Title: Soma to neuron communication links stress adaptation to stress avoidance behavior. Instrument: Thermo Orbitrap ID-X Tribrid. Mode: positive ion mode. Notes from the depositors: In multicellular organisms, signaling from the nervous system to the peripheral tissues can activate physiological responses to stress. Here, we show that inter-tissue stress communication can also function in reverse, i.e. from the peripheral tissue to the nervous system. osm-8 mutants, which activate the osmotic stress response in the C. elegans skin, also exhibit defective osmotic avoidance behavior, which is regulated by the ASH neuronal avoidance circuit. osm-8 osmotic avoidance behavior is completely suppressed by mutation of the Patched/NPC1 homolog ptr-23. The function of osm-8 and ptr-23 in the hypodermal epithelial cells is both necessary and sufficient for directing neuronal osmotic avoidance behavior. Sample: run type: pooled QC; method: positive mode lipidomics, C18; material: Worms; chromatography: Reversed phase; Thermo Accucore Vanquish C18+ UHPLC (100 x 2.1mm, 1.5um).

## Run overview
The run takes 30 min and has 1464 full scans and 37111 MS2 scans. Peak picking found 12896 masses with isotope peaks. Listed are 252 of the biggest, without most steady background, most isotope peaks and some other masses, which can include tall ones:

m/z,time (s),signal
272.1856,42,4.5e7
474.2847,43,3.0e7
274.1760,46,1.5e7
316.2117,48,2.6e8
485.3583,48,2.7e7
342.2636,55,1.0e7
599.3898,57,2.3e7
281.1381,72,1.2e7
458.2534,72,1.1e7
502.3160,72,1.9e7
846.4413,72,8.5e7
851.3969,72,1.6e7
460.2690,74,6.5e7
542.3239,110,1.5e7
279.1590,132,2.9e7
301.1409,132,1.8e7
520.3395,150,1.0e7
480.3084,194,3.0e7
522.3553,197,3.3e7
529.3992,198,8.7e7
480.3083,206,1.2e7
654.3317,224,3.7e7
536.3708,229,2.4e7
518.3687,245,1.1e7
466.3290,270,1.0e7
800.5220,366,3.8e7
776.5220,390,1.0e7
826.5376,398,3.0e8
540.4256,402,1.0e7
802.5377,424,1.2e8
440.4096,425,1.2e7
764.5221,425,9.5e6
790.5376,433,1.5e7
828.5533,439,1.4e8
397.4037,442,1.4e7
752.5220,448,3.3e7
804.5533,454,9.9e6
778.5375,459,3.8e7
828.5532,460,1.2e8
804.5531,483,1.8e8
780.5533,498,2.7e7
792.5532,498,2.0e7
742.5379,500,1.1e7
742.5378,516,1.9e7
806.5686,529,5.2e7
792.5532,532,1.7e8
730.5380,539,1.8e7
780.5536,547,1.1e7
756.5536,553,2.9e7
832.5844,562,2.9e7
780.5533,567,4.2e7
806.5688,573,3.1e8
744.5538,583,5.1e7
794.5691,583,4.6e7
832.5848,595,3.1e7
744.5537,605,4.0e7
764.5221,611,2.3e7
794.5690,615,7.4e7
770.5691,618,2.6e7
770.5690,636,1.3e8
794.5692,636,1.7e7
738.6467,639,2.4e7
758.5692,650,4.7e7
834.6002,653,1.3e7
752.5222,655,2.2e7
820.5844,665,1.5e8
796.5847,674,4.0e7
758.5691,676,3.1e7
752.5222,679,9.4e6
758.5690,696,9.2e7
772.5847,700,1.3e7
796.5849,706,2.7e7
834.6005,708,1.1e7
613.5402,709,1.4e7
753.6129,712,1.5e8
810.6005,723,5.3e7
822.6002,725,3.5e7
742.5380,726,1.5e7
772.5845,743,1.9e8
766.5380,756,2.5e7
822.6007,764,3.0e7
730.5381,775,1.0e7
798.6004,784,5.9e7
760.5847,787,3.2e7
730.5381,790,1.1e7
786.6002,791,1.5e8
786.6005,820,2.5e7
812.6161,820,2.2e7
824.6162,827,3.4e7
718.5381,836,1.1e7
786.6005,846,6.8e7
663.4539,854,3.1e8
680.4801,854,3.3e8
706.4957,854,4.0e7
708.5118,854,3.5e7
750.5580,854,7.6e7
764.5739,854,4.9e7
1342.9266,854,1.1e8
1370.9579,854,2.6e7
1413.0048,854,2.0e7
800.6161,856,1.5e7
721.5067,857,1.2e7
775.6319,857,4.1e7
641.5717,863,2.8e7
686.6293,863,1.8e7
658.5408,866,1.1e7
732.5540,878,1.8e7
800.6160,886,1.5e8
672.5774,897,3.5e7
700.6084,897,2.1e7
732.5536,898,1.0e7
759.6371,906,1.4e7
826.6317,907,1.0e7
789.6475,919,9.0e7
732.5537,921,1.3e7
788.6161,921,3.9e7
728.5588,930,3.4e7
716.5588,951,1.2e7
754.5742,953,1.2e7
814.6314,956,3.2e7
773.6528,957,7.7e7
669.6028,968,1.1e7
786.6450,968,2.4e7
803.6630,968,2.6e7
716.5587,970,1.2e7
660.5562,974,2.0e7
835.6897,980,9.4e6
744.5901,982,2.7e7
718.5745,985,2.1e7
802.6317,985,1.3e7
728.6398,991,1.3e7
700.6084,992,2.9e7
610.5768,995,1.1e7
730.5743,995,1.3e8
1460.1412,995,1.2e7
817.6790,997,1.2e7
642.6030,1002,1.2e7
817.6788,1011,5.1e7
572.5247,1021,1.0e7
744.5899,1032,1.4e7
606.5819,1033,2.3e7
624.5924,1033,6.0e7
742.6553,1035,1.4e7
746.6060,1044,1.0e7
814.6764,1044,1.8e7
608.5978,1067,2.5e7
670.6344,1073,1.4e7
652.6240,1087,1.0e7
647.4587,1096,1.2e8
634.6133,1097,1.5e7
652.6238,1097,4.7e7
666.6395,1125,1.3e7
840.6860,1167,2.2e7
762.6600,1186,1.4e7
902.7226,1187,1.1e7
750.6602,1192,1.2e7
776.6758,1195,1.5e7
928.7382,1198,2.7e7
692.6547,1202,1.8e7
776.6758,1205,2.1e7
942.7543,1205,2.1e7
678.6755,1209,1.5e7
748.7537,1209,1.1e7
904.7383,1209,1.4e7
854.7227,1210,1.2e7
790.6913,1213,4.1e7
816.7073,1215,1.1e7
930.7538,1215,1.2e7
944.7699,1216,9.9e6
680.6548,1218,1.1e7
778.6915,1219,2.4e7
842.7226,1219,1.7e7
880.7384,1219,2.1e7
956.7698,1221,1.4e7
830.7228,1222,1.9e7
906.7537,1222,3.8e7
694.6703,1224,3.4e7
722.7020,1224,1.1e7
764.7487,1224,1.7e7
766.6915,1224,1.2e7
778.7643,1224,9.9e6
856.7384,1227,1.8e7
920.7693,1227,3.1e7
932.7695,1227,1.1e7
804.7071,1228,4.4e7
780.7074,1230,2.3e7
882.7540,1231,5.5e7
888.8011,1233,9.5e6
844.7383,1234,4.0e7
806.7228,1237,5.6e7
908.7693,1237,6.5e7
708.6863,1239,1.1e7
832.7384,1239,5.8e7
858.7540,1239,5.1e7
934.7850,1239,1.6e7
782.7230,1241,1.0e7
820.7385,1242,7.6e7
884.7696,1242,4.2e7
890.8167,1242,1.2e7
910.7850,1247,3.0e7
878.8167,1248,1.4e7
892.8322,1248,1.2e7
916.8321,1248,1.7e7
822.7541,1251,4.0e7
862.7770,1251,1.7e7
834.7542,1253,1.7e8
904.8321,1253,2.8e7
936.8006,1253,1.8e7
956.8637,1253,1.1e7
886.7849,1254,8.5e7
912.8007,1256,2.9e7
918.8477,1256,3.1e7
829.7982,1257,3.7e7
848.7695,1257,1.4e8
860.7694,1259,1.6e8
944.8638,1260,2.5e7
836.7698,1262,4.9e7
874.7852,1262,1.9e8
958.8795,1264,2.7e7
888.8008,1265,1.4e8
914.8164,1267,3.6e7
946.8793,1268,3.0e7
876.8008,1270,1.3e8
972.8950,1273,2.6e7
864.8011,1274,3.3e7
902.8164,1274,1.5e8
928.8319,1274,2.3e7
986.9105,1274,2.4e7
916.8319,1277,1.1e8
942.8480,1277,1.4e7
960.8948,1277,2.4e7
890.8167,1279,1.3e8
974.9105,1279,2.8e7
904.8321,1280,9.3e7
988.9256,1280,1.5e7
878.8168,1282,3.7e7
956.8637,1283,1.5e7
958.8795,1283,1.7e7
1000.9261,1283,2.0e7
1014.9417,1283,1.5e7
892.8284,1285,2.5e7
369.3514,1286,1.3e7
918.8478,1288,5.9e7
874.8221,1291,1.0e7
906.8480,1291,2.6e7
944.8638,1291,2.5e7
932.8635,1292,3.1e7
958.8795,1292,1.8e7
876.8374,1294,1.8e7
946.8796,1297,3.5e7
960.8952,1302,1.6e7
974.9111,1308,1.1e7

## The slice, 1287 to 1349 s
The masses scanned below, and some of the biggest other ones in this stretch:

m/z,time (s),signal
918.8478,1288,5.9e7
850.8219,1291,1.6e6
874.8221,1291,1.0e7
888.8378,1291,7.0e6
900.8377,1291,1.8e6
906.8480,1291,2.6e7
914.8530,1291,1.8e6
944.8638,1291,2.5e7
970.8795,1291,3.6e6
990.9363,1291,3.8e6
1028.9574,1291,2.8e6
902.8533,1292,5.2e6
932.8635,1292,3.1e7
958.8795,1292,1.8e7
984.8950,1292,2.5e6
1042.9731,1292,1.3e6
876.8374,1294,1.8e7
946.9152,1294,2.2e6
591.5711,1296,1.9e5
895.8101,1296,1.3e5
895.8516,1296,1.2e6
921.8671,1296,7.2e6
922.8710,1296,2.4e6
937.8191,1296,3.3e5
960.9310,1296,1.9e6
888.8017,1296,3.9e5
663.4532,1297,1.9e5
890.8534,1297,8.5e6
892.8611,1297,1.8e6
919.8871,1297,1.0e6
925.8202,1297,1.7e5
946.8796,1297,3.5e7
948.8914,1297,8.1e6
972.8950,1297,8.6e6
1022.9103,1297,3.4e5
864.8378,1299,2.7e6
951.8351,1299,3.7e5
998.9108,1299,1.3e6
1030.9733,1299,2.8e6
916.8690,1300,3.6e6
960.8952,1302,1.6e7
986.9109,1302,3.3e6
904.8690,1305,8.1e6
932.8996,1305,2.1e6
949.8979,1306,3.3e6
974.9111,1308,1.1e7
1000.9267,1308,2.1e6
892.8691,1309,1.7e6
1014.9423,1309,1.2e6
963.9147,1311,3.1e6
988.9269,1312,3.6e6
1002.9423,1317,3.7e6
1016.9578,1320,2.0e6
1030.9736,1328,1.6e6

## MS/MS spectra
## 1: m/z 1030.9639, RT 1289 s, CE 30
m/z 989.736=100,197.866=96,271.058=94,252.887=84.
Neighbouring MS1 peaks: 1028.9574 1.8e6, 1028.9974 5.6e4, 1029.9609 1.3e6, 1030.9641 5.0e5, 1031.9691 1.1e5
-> Ion formula probably C66H126NO6+. What was isolated is the M+2 isotope of that ion.

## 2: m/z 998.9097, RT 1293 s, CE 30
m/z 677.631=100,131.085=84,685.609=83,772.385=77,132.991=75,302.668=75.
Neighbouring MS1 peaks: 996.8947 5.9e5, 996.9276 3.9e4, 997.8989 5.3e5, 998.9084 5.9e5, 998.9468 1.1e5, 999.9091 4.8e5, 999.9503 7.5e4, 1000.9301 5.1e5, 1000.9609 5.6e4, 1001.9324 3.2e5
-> Ion formula probably C64H120NO6+.

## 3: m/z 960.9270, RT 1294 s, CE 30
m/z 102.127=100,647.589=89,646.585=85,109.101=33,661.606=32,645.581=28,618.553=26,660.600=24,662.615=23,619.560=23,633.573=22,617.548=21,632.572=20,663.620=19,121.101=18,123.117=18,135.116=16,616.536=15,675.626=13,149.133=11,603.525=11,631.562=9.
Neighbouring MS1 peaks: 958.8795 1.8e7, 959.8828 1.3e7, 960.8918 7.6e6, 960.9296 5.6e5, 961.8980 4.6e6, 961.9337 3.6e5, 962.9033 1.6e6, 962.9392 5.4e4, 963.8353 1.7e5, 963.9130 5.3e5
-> Low-mass fragments fit 135.116 C10H15+, 123.117 C9H15+, 121.101 C9H13+, 109.101 C8H13+, 102.127 C6H16N+. The spectrum may be mixed.

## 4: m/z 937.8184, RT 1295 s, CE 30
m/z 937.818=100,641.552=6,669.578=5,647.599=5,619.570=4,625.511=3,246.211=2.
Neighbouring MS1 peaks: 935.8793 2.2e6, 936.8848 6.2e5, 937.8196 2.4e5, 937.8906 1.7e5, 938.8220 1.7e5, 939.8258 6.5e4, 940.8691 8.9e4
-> Ion formula probably C59H110NaO6+. This ion alone may not settle the call.

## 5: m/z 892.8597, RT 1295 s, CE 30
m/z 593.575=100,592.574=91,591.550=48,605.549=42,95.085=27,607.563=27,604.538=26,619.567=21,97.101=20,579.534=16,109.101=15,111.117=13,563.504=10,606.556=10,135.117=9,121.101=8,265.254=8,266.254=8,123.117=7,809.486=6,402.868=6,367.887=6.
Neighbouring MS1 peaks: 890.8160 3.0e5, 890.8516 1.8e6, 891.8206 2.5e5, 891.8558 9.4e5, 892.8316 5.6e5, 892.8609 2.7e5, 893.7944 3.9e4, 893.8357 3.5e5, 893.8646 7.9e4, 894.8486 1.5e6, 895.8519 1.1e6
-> The ion is C57H112NO5+. Likely class: Glycerolipids. What was isolated is the M+2 isotope of that ion. The spectrum may be mixed.

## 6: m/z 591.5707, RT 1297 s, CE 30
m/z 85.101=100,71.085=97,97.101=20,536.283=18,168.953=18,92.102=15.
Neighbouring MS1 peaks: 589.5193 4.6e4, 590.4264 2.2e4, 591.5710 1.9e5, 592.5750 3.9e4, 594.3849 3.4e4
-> Tentative formulas, best first: C39H75O3+ 0.79. Assuming C39H75O3+: fragment formulas: 97.101 C7H13+, 85.101 C6H13+, 71.085 C5H11+.

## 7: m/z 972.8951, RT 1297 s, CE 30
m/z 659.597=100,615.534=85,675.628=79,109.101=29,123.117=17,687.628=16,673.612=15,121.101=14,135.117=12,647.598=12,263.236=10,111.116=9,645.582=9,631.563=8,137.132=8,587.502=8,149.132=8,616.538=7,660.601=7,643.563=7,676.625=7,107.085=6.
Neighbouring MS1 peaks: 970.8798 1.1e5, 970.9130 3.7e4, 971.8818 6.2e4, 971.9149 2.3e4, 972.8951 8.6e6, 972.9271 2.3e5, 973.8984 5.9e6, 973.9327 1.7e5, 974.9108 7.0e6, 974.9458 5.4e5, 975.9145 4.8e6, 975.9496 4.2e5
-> triacylglycerol; TG 59:3; C62H114O6; [M+NH4]+. Only the total of carbons and double bonds is known.
Peaks:
687.628: C45H83O4+
675.628: C44H83O4+
673.612: C44H81O4+
659.597: C43H79O4+
647.598: C42H79O4+
645.582: C42H77O4+
631.563: C41H75O4+
615.534: C40H71O4+
587.502: C38H67O4+
263.236: C18H31O+
149.132: C11H17+
137.132: C10H17+
135.117: C10H15+
123.117: C9H15+
121.101: C9H13+
111.116: C8H15+
109.101: C8H13+
107.085: C8H11+

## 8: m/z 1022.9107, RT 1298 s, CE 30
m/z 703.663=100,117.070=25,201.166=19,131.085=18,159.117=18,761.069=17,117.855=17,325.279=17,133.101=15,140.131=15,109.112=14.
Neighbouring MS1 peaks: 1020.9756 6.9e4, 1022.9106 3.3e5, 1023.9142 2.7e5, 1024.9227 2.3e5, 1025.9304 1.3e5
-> Ion formula probably C66H120NO6+. Likely class: Glycerolipids.
Peaks:
703.663: C49H85NO+•
159.117: C12H15+
133.101: C10H13+
131.085: C10H11+
117.070: C9H9+

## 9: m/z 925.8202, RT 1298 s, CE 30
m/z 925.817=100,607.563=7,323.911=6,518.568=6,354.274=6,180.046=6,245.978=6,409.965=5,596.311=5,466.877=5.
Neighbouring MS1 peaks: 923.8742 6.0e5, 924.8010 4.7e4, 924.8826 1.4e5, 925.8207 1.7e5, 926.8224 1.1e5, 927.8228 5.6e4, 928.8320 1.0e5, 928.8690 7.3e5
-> Ion formula probably C58H110NaO6+. This ion alone may not settle the call.

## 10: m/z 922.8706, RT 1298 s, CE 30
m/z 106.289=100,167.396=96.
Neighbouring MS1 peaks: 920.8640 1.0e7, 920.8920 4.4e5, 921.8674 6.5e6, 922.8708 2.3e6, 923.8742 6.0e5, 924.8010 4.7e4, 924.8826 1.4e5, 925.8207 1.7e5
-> Ion formula probably C58H114NO6+. What was isolated is the M+2 isotope of that ion.

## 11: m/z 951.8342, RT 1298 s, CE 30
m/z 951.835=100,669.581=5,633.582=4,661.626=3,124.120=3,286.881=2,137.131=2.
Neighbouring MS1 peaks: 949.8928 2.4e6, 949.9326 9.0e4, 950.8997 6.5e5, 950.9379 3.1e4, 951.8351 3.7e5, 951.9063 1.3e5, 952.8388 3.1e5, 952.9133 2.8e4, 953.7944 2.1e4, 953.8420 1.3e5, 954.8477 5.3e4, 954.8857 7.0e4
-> Ion formula probably C60H112NaO6+.
Peaks:
951.835: precursor
669.581: C44H77O4+
661.626: C45H82NaO+
633.582: C41H77O4+
137.131: C10H17+

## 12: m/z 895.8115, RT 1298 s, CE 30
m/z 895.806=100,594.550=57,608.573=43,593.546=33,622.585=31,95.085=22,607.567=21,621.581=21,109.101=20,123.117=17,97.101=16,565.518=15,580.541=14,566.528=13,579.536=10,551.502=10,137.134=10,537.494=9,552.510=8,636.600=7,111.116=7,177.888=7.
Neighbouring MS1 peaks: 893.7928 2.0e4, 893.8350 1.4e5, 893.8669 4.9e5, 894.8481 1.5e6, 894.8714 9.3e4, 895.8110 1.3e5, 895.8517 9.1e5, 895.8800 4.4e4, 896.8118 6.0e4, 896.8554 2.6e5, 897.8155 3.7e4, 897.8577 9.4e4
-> Ion formula probably C57H108NaO5+. This ion alone may not settle the call. The spectrum may be mixed.
Peaks:
895.806: precursor
621.581: C40H77O4+
593.546: C36H74NaO4+
565.518: C36H69O4+
551.502: C35H67O4+
123.117: C9H15+
111.116: C8H15+
109.101: C8H13+
97.101: C7H13+
95.085: C7H11+

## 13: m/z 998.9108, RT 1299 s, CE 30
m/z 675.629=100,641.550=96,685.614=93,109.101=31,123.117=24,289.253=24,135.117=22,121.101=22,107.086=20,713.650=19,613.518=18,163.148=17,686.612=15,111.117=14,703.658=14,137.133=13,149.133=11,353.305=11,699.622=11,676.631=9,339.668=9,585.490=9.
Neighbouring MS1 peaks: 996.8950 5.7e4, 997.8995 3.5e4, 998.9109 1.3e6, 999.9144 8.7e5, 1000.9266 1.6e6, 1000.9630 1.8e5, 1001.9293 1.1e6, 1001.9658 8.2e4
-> triacylglycerol; TG 61:4; C64H116O6; [M+NH4]+. Only the total of carbons and double bonds is known.
Peaks:
703.658: C46H87O4+
675.629: C44H83O4+
641.550: C42H73O4+
613.518: C40H69O4+
353.305: C22H41O3+
163.148: C12H19+
137.133: C10H17+
135.117: C10H15+
123.117: C9H15+
121.101: C9H13+
111.117: C8H15+
109.101: C8H13+
107.086: C8H11+

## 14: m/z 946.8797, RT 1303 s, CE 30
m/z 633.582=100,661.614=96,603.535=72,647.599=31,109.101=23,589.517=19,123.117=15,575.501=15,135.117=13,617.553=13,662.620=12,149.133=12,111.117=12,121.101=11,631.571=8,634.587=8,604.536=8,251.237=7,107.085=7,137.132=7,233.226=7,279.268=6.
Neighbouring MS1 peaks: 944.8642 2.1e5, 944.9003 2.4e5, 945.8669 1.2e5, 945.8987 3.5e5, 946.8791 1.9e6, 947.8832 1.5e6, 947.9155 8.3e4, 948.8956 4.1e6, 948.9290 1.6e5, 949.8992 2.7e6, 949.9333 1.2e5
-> triacylglycerol; TG 57:2; C60H112O6; [M+NH4]+. Sum composition; the individual chains are not resolved.
Peaks:
661.614: C43H81O4+
633.582: C41H77O4+
603.535: C39H71O4+
589.517: C38H69O4+
575.501: C37H67O4+
279.268: C19H35O+
251.237: C17H31O+
233.226: C17H29+
149.133: C11H17+
137.132: C10H17+
135.117: C10H15+
123.117: C9H15+
121.101: C9H13+
111.117: C8H15+
109.101: C8H13+
107.085: C8H11+

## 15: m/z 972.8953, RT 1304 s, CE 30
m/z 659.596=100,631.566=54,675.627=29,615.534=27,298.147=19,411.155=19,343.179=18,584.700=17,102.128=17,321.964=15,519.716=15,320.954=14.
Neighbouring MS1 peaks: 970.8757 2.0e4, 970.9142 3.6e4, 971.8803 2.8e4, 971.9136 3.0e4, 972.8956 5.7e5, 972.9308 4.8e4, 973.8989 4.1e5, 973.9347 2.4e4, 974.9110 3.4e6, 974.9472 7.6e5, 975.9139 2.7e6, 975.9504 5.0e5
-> The ion is C62H118NO6+. Likely class: Glycerolipids.
Peaks:
675.627: C44H83O4+
659.596: C43H79O4+
631.566: C41H75O4+
615.534: C40H71O4+

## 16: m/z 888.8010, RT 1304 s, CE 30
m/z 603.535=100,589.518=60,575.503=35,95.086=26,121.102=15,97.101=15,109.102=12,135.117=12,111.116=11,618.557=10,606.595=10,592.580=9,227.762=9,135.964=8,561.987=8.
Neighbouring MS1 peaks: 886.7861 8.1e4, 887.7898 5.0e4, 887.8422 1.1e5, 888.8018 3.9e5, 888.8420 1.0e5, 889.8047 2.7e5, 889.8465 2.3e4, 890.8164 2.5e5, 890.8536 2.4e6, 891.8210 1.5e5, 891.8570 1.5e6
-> [M+NH4]+ of TG 53:3, C56H102O6 (rule-based lipid annotation).
Peaks:
618.557: C40H74O4+•
603.535: C39H71O4+
589.518: C38H69O4+
575.503: C37H67O4+
135.117: C10H15+
121.102: C9H13+
111.116: C8H15+
109.102: C8H13+
97.101: C7H13+
95.086: C7H11+

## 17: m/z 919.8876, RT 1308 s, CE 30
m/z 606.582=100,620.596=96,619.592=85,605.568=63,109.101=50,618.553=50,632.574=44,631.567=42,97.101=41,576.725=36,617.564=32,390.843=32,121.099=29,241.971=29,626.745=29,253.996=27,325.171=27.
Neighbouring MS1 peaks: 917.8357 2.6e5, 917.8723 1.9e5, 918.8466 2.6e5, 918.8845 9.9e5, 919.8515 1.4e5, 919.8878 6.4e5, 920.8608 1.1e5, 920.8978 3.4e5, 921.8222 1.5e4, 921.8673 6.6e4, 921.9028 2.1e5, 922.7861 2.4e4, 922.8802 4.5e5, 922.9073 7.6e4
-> The ion is C59H116NO5+. What was isolated is the M+1 isotope of that ion.

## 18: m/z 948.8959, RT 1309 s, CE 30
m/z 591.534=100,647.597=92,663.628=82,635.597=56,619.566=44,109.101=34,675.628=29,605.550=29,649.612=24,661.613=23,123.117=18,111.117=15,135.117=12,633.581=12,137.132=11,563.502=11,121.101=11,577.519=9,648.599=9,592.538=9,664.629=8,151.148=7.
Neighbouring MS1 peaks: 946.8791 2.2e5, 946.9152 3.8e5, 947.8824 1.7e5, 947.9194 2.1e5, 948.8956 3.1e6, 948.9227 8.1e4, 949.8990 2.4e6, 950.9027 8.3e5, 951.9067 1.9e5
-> Lipid: TG 57:1 (C60H114O6, [M+NH4]+). Only the total of carbons and double bonds is known.
Peaks:
675.628: C44H83O4+
663.628: C43H83O4+
661.613: C43H81O4+
649.612: C42H81O4+
647.597: C42H79O4+
635.597: C41H79O4+
633.581: C41H77O4+
619.566: C40H75O4+
605.550: C39H73O4+
591.534: C38H71O4+
577.519: C37H69O4+
563.502: C36H67O4+
151.148: C11H19+
137.132: C10H17+
135.117: C10H15+
123.117: C9H15+
121.101: C9H13+
111.117: C8H15+
109.101: C8H13+

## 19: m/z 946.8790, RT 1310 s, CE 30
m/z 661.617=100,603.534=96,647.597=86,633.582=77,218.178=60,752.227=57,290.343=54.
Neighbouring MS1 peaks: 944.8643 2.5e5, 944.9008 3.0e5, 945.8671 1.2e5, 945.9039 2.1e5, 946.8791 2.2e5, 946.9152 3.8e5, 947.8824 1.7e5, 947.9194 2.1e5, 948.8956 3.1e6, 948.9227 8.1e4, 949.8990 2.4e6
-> The ion is C60H116NO6+. The spectrum may be mixed.

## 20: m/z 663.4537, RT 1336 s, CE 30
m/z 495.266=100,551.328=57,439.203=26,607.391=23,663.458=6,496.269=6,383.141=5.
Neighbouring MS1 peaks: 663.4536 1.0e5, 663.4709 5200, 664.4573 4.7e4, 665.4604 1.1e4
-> Neutral formula C42H63O4P ([M+H]+); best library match Tris(2,4-di-tert-butylphenyl)phosphate, SMILES c1cc(OP(=O)(Oc2ccc(C(C)(C)C)cc2C(C)(C)C)Oc2ccc(C(C)(C)C)cc2C(C)(C)C)c(C(C)(C)C)cc1C(C)(C)C. Isomers are not excluded. Class: Organic phosphoric acids and derivatives.
Peaks:
663.458: precursor
607.391: C38H56O4P+
551.328: C34H48O4P+
495.266: C30H40O4P+
439.203: C26H32O4P+
383.141: C22H24O4P+

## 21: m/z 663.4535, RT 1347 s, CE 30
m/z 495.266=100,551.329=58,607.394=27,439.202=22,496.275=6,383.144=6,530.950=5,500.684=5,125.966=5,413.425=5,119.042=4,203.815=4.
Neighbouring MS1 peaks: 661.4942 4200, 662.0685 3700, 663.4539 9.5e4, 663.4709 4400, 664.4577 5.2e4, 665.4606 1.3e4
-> C42H63O4P, seen as [M+H]+. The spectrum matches Tris(2,4-di-tert-butylphenyl)phosphate, CC(C)(C)c1ccc(OP(=O)(Oc2ccc(C(C)(C)C)cc2C(C)(C)C)Oc2ccc(C(C)(C)C)cc2C(C)(C)C)c(C(C)(C)C)c1 (MSI level 2). No standard was run, so an isomer is possible. Belongs to Organic acids and derivatives / Organic phosphoric acids and derivatives.
Peaks:
551.329: C34H48O4P+
495.266: C30H40O4P+
439.202: C26H32O4P+

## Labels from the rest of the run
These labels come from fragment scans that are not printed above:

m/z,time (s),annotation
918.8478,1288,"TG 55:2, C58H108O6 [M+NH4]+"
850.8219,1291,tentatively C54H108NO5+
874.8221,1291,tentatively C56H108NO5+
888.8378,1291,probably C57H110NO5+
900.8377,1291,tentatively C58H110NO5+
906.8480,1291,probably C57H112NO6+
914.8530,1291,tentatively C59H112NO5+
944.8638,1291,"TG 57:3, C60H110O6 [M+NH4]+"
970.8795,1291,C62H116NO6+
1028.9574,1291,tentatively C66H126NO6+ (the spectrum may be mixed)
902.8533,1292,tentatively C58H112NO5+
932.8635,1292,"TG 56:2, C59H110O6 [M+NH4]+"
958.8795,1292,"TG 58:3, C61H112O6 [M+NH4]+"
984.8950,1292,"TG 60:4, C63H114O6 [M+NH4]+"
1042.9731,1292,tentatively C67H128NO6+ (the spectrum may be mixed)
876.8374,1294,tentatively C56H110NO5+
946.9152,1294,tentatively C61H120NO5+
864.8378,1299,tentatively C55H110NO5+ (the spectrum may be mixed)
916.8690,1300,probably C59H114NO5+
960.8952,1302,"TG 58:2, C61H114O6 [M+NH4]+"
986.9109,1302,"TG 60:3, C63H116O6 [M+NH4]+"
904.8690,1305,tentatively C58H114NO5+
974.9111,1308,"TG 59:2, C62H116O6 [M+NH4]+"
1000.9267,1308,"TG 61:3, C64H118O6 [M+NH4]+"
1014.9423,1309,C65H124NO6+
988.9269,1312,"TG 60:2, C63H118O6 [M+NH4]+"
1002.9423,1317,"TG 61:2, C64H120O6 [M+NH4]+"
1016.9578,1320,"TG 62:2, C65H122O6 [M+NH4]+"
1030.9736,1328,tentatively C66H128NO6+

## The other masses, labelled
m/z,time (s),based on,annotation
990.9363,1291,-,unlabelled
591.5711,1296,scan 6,unlabelled
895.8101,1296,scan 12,tentatively C57H108NaO5+ (the spectrum may be mixed)
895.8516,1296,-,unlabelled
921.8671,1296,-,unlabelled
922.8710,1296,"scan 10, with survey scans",probably an isotope peak of 921.8671
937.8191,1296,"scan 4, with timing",probably [M+Na]+ of the molecule that gives 932.8635 (TG 56:2)
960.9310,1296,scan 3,unlabelled
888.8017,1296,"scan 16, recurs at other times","TG 53:3, C56H102O6 [M+NH4]+ (perhaps background, or a peak's tail)"
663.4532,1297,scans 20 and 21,"putatively Tris(2,4-di-tert-butylphenyl)phosphate, C42H63O4P [M+H]+, usually a lab contaminant"
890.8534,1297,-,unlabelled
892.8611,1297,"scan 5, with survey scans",probably an isotope peak of 890.8534
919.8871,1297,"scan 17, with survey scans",probably an isotope peak of 918.8824
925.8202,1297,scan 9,tentatively C58H110NaO6+
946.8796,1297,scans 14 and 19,"TG 57:2, C60H112O6 [M+NH4]+"
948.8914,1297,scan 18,"TG 57:1, C60H114O6 [M+NH4]+"
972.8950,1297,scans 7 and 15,"TG 59:3, C62H114O6 [M+NH4]+"
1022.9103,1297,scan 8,tentatively C66H120NO6+
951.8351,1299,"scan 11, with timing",probably [M+Na]+ of the molecule that gives 946.8796 (TG 57:2)
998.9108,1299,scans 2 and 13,"TG 61:4, C64H116O6 [M+NH4]+"
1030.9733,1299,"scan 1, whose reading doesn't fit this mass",unlabelled
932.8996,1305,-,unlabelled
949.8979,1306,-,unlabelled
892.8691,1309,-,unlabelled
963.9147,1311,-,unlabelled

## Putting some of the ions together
- At 1292 s, 2 masses probably come from one molecule, TG 56:2 (C59H110O6): 932.8635 [M+NH4]+ and 937.8191 [M+Na]+.
- At 1297 s, 2 masses probably come from one molecule, TG 57:2 (C60H112O6): 946.8796 [M+NH4]+ and 951.8351 [M+Na]+.